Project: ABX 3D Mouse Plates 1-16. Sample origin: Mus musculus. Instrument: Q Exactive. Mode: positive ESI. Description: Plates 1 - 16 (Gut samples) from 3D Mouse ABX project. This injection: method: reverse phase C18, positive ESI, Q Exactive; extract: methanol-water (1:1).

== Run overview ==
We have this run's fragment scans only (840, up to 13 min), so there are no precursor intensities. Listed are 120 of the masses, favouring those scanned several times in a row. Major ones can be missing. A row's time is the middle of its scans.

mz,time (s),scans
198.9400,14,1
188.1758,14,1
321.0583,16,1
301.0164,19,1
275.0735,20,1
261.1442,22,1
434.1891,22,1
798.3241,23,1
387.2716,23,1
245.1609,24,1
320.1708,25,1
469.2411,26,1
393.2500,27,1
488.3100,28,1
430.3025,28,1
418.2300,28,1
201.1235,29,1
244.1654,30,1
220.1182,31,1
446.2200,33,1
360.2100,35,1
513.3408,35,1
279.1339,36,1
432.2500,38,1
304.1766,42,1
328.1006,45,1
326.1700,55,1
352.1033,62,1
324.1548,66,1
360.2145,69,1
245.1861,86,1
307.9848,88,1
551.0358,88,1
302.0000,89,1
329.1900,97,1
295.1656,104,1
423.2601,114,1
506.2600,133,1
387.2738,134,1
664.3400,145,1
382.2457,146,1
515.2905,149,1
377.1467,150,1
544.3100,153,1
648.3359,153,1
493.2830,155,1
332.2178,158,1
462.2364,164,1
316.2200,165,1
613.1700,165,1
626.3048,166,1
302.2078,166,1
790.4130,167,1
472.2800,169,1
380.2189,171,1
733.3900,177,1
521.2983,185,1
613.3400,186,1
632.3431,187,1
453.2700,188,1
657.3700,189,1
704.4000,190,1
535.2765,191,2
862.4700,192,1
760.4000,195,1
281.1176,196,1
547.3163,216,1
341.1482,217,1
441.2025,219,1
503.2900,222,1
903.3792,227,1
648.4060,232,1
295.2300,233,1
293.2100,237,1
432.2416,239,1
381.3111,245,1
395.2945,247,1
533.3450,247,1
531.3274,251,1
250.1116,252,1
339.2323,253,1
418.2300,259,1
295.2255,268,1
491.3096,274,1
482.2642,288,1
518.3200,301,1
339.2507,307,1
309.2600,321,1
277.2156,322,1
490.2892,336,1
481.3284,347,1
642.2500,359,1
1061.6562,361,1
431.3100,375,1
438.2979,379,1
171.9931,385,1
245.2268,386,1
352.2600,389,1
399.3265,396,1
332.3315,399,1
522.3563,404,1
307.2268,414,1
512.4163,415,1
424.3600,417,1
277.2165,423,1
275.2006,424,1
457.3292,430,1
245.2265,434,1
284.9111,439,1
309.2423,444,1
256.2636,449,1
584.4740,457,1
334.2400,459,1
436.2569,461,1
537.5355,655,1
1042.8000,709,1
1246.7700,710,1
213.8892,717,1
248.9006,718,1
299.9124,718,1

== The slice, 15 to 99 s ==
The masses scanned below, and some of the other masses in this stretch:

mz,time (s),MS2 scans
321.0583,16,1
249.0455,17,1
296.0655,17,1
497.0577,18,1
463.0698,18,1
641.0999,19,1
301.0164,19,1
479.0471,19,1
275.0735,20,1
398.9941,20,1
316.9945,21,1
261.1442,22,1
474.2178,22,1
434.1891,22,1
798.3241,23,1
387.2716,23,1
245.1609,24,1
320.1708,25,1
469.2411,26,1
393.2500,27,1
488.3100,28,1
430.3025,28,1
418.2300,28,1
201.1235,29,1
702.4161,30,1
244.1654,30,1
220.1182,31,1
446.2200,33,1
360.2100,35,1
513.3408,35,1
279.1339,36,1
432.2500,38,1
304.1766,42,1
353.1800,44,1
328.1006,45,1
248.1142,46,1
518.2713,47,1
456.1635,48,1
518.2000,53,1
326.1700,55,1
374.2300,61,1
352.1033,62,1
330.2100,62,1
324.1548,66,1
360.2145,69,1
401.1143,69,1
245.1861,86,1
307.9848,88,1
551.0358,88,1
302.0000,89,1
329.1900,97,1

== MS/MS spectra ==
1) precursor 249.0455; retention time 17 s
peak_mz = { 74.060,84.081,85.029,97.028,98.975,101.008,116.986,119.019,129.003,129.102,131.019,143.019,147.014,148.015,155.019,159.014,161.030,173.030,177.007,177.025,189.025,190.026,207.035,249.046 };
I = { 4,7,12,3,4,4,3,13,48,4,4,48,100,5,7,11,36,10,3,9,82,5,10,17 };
Mass differences fit C2H2O to 207.035, C2H4O2 to 189.025.

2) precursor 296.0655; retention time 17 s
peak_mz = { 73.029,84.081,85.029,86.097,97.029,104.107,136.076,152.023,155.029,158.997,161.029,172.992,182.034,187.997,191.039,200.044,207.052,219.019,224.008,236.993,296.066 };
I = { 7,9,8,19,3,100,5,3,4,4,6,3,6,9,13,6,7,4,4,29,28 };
Mass differences fit C3H9N to 236.993. Low-mass fragments fit 104.107 C5H14NO+, 86.097 C5H12N+, 85.029 C4H5O2+, 84.081 C5H10N+, 73.029 C3H5O2+. Commonly read as 104.107 (choline), 86.097 (leucine or isoleucine immonium), though other structures fit.

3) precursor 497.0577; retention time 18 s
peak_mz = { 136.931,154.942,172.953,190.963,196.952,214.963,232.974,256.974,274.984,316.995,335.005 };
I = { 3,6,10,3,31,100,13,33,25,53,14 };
Reads as inorganic or metal-containing ion.

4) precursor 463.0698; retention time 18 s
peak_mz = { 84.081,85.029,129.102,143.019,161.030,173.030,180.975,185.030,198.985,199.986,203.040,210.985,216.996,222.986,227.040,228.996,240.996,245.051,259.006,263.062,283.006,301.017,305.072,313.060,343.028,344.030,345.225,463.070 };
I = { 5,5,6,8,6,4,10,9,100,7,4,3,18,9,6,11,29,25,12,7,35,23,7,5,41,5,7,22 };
Mass differences fit C6H10O5 to 301.017, C6H12O6 to 283.006.

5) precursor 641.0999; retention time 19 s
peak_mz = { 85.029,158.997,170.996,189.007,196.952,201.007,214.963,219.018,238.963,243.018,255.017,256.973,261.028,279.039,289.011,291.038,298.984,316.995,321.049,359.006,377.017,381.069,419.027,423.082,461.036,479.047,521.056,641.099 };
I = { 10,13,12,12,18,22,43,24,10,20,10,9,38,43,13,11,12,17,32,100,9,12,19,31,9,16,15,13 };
Mass differences fit C6H10O5 to 479.047, C12H20O10 to 316.995. Low-mass fragments fit 85.029 C4H5O2+.

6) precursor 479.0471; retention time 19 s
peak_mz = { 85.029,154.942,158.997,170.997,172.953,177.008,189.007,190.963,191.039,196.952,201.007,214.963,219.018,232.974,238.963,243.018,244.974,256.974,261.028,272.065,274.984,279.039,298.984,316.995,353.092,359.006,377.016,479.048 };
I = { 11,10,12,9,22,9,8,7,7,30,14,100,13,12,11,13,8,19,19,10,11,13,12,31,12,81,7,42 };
Reads as inorganic or metal-containing ion. A better scan would help confirm this.

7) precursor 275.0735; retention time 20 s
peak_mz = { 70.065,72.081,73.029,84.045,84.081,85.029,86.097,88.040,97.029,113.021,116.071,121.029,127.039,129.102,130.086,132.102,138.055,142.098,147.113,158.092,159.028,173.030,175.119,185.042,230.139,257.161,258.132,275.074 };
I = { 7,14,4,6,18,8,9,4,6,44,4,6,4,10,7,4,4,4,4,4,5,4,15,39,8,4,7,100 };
Mass differences fit C6H10O5 to 113.021. Low-mass fragments fit 138.055 C7H8NO2+, 116.071 C5H10NO2+, 97.029 C5H5O2+, 88.040 C3H6NO2+, 85.029 C4H5O2+, 84.081 C5H10N+, 84.045 C4H6NO+, 73.029 C3H5O2+, 72.081 C4H10N+, 70.065 C4H8N+. Commonly read as 84.081 (lysine or pipecolate immonium), 70.065 (proline immonium), though other structures fit.

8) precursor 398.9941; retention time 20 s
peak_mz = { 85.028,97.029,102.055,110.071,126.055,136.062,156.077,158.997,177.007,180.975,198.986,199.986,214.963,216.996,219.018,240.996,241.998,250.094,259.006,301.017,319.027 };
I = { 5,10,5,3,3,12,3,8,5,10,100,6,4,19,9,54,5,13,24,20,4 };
Mass differences fit H3PO4 to 301.017. Low-mass fragments fit 136.062 C5H6N5+, 102.055 C4H8NO2+, 97.029 C5H5O2+.

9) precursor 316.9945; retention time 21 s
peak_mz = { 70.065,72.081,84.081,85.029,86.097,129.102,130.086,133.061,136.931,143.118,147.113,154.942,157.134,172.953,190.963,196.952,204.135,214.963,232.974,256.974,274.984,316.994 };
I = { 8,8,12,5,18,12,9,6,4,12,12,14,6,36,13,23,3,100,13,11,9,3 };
Reads as inorganic or metal-containing ion.

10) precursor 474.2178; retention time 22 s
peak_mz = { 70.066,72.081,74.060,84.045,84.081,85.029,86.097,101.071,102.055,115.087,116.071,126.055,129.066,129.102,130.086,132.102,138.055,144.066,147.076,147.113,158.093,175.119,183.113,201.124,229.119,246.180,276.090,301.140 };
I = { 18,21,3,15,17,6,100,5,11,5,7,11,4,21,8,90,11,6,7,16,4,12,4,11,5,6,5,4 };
Low-mass fragments fit 147.113 C6H15N2O2+, 147.076 C5H11N2O3+, 144.066 C6H10NO3+, 138.055 C7H8NO2+, 132.102 C6H14NO2+, 130.086 C6H12NO2+, 126.055 C6H8NO2+, 116.071 C5H10NO2+, 102.055 C4H8NO2+, 101.071 C4H9N2O+, 86.097 C5H12N+, 85.029 C4H5O2+, 84.081 C5H10N+, 84.045 C4H6NO+, 72.081 C4H10N+, 70.066 C4H8N+. Commonly read as 86.097 (leucine or isoleucine immonium), 84.081 (lysine or pipecolate immonium), 70.066 (proline immonium), though other structures fit.

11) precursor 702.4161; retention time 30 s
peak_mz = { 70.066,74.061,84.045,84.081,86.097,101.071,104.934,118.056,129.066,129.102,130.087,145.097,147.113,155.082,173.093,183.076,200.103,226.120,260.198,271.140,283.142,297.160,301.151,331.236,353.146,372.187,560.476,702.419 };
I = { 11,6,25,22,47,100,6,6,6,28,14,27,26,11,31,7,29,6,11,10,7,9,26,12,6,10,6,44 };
Best ion formula, uncertain: C30H56N9O10+. Another ion of the same compound would help confirm this.
Annotated peaks: 702.419: precursor; 297.160: C18H21N2O2+; 283.142: C13H15N8+; 260.198: C12H26N3O3+; 226.120: C10H16N3O3+; 200.103: C8H14N3O3+; 183.076: C8H11N2O3+; 173.093: C7H13N2O3+; 155.082: C7H11N2O2+; 147.113: C6H15N2O2+; 145.097: C6H13N2O2+; 130.087: C6H12NO2+; 129.066: C5H9N2O2+; 101.071: C4H9N2O+; 86.097: C5H12N+; 84.081: C5H10N+; 84.045: C4H6NO+; 74.061: C3H8NO+; 70.066: C4H8N+

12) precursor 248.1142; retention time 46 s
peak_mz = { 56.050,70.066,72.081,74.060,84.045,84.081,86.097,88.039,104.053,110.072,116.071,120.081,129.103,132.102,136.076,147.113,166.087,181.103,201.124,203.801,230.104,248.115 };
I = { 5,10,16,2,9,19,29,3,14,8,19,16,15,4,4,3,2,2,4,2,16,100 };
Mass differences fit H2O to 230.104. Tentative formulas, best first: C11H14N5O2+ 0.89. Top candidate: [M+H]+ of C11H13N5O2. If C11H14N5O2+: fragment formulas: 230.104 C11H12N5O+, 166.087 C9H12NO2+, 136.076 C8H10NO+, 120.081 C8H10N+, 116.071 C5H10NO2+, 110.072 C5H8N3+, 88.039 C3H6NO2+, 84.081 C5H10N+, 84.045 C4H6NO+, 74.060 C3H8NO+, 72.081 C4H10N+, 70.066 C4H8N+, 56.050 C3H6N+.

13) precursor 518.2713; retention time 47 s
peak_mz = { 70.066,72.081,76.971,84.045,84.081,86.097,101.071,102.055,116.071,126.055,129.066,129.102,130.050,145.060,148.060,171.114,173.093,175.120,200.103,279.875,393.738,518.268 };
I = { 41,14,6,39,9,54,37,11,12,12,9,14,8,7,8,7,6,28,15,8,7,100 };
Best ion formula, uncertain: C22H37N7NaO6+. Another ion of the same compound would help confirm this.
Annotated peaks: 518.268: precursor; 200.103: C8H14N3O3+; 175.120: C6H15N4O2+; 173.093: C7H13N2O3+; 171.114: C8H15N2O2+; 145.060: C5H9N2O3+; 130.050: C5H8NO3+; 129.066: C5H9N2O2+; 126.055: C6H8NO2+; 116.071: C5H10NO2+; 102.055: C4H8NO2+; 101.071: C4H9N2O+; 86.097: C5H12N+; 84.081: C5H10N+; 84.045: C4H6NO+; 72.081: C4H10N+; 70.066: C4H8N+

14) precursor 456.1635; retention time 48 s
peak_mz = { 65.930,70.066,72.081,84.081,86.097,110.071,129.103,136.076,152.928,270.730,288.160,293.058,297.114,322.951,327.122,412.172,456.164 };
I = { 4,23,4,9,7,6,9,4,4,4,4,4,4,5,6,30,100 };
Best ion formula, uncertain: C20H22N7O6+. Another ion of the same compound would help confirm this.
Annotated peaks: 456.164: precursor; 412.172: C19H22N7O4+; 136.076: C8H10NO+; 110.071: C5H8N3+; 86.097: C5H12N+; 84.081: C5H10N+; 72.081: C4H10N+; 70.066: C4H8N+

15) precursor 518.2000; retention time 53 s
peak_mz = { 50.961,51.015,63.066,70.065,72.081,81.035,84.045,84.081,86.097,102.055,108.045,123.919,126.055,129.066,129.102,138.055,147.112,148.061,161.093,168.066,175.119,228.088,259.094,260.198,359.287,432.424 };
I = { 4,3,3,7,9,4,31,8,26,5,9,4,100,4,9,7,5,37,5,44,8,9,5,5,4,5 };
Low-mass fragments fit 168.066 C8H10NO3+, 161.093 C6H13N2O3+, 138.055 C7H8NO2+, 126.055 C6H8NO2+, 108.045 C6H6NO+, 102.055 C4H8NO2+, 86.097 C5H12N+, 84.081 C5H10N+, 84.045 C4H6NO+, 72.081 C4H10N+, 70.065 C4H8N+. Commonly read as 86.097 (leucine or isoleucine immonium), 84.045 (glutamate or glutamine fragment), though other structures fit.

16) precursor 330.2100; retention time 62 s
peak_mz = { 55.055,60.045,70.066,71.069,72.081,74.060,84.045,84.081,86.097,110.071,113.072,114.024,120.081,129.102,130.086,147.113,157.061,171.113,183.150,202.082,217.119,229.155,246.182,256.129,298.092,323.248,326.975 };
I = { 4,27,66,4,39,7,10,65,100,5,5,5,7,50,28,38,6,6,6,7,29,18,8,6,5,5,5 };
Tentative formulas, best first: C17H32NO3S+ 0.52. Top candidate: [M+H]+ of C17H31NO3S. If C17H32NO3S+: assigned product ions: 130.086 C6H12NO2+, 120.081 C8H10N+, 86.097 C5H12N+, 84.081 C5H10N+, 84.045 C4H6NO+, 74.060 C3H8NO+, 72.081 C4H10N+, 70.066 C4H8N+, 60.045 C2H6NO+, 55.055 C4H7+.

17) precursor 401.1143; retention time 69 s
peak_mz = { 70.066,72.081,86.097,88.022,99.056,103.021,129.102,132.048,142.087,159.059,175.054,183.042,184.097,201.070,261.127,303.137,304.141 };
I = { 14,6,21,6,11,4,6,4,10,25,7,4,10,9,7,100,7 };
[M+H]+ of C13H25N2O8PS; best candidate, uncertain: S-acetylphosphopantotheine, CC(=O)SCCNC(=O)CCNC(=O)C(O)C(C)(C)COP(=O)(O)O. Class: Carboxylic acids and derivatives.
Annotated peaks: 303.137: C13H23N2O4S+; 261.127: C11H21N2O3S+; 201.070: C8H13N2O2S+; 184.097: C9H14NO3+; 175.054: C6H11N2O2S+; 159.059: C6H11N2OS+; 142.087: C7H12NO2+; 99.056: C4H7N2O+; 88.022: C3H6NS+; 86.097: C5H12N+; 72.081: C4H10N+; 70.066: C4H8N+
Chance of each structure for C13H25N2O8PS [M+H]+: 68% S-acetylphosphopantotheine, CC(=O)SCCNC(=O)CCNC(=O)C(O)C(C)(C)COP(=O)(O)O; 32% other

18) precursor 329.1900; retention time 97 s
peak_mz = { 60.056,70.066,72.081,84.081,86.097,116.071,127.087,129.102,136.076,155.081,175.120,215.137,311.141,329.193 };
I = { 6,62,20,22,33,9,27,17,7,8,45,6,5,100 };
Low-mass fragments fit 136.076 C8H10NO+, 127.087 C6H11N2O+, 116.071 C5H10NO2+, 86.097 C5H12N+, 84.081 C5H10N+, 72.081 C4H10N+, 70.066 C4H8N+. Commonly read as 86.097 (leucine or isoleucine immonium), 84.081 (lysine or pipecolate immonium), 70.066 (proline immonium), though other structures fit.

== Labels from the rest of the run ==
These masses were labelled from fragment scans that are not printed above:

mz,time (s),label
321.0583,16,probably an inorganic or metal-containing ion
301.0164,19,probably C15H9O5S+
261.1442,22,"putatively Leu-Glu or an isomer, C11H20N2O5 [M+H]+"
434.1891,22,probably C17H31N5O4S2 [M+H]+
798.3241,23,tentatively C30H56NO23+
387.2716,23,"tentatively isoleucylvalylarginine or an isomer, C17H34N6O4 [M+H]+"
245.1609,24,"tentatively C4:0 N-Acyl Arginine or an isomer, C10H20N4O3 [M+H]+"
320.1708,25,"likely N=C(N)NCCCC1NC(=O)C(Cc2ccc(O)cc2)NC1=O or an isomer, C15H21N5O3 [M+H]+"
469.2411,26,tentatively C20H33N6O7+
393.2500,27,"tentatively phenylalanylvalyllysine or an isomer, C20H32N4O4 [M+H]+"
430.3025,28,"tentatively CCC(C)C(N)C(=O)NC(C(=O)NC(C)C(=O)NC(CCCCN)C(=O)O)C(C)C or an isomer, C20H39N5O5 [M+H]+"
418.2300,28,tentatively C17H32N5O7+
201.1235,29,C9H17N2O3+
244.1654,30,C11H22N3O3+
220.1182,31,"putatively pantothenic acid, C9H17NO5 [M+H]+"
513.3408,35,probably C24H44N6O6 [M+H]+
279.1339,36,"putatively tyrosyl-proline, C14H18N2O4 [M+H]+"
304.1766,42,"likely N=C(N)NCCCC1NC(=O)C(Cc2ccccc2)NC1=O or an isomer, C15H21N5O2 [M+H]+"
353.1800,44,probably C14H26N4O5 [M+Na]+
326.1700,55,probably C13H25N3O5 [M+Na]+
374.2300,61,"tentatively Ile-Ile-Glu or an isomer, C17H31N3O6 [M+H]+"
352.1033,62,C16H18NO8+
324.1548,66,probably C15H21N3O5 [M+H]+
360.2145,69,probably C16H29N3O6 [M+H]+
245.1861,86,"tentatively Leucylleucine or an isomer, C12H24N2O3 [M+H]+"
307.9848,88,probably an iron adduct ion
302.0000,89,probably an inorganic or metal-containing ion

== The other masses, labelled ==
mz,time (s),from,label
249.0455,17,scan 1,unknown
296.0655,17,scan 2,unknown
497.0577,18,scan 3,probably an inorganic or metal-containing ion
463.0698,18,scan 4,unknown
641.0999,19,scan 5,unknown
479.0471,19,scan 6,probably an inorganic or metal-containing ion
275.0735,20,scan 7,unknown
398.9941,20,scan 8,unknown
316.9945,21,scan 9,probably an inorganic or metal-containing ion
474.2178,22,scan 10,unknown
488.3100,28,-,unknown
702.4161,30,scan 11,tentatively C30H56N9O10+
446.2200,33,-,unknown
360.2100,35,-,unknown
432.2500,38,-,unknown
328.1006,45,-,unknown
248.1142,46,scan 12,unknown
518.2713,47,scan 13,tentatively C22H37N7NaO6+
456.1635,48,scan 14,tentatively C20H22N7O6+
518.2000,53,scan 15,unknown
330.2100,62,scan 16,unknown
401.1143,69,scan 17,"tentatively S-acetylphosphopantotheine, C13H25N2O8PS [M+H]+"
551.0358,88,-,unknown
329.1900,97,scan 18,unknown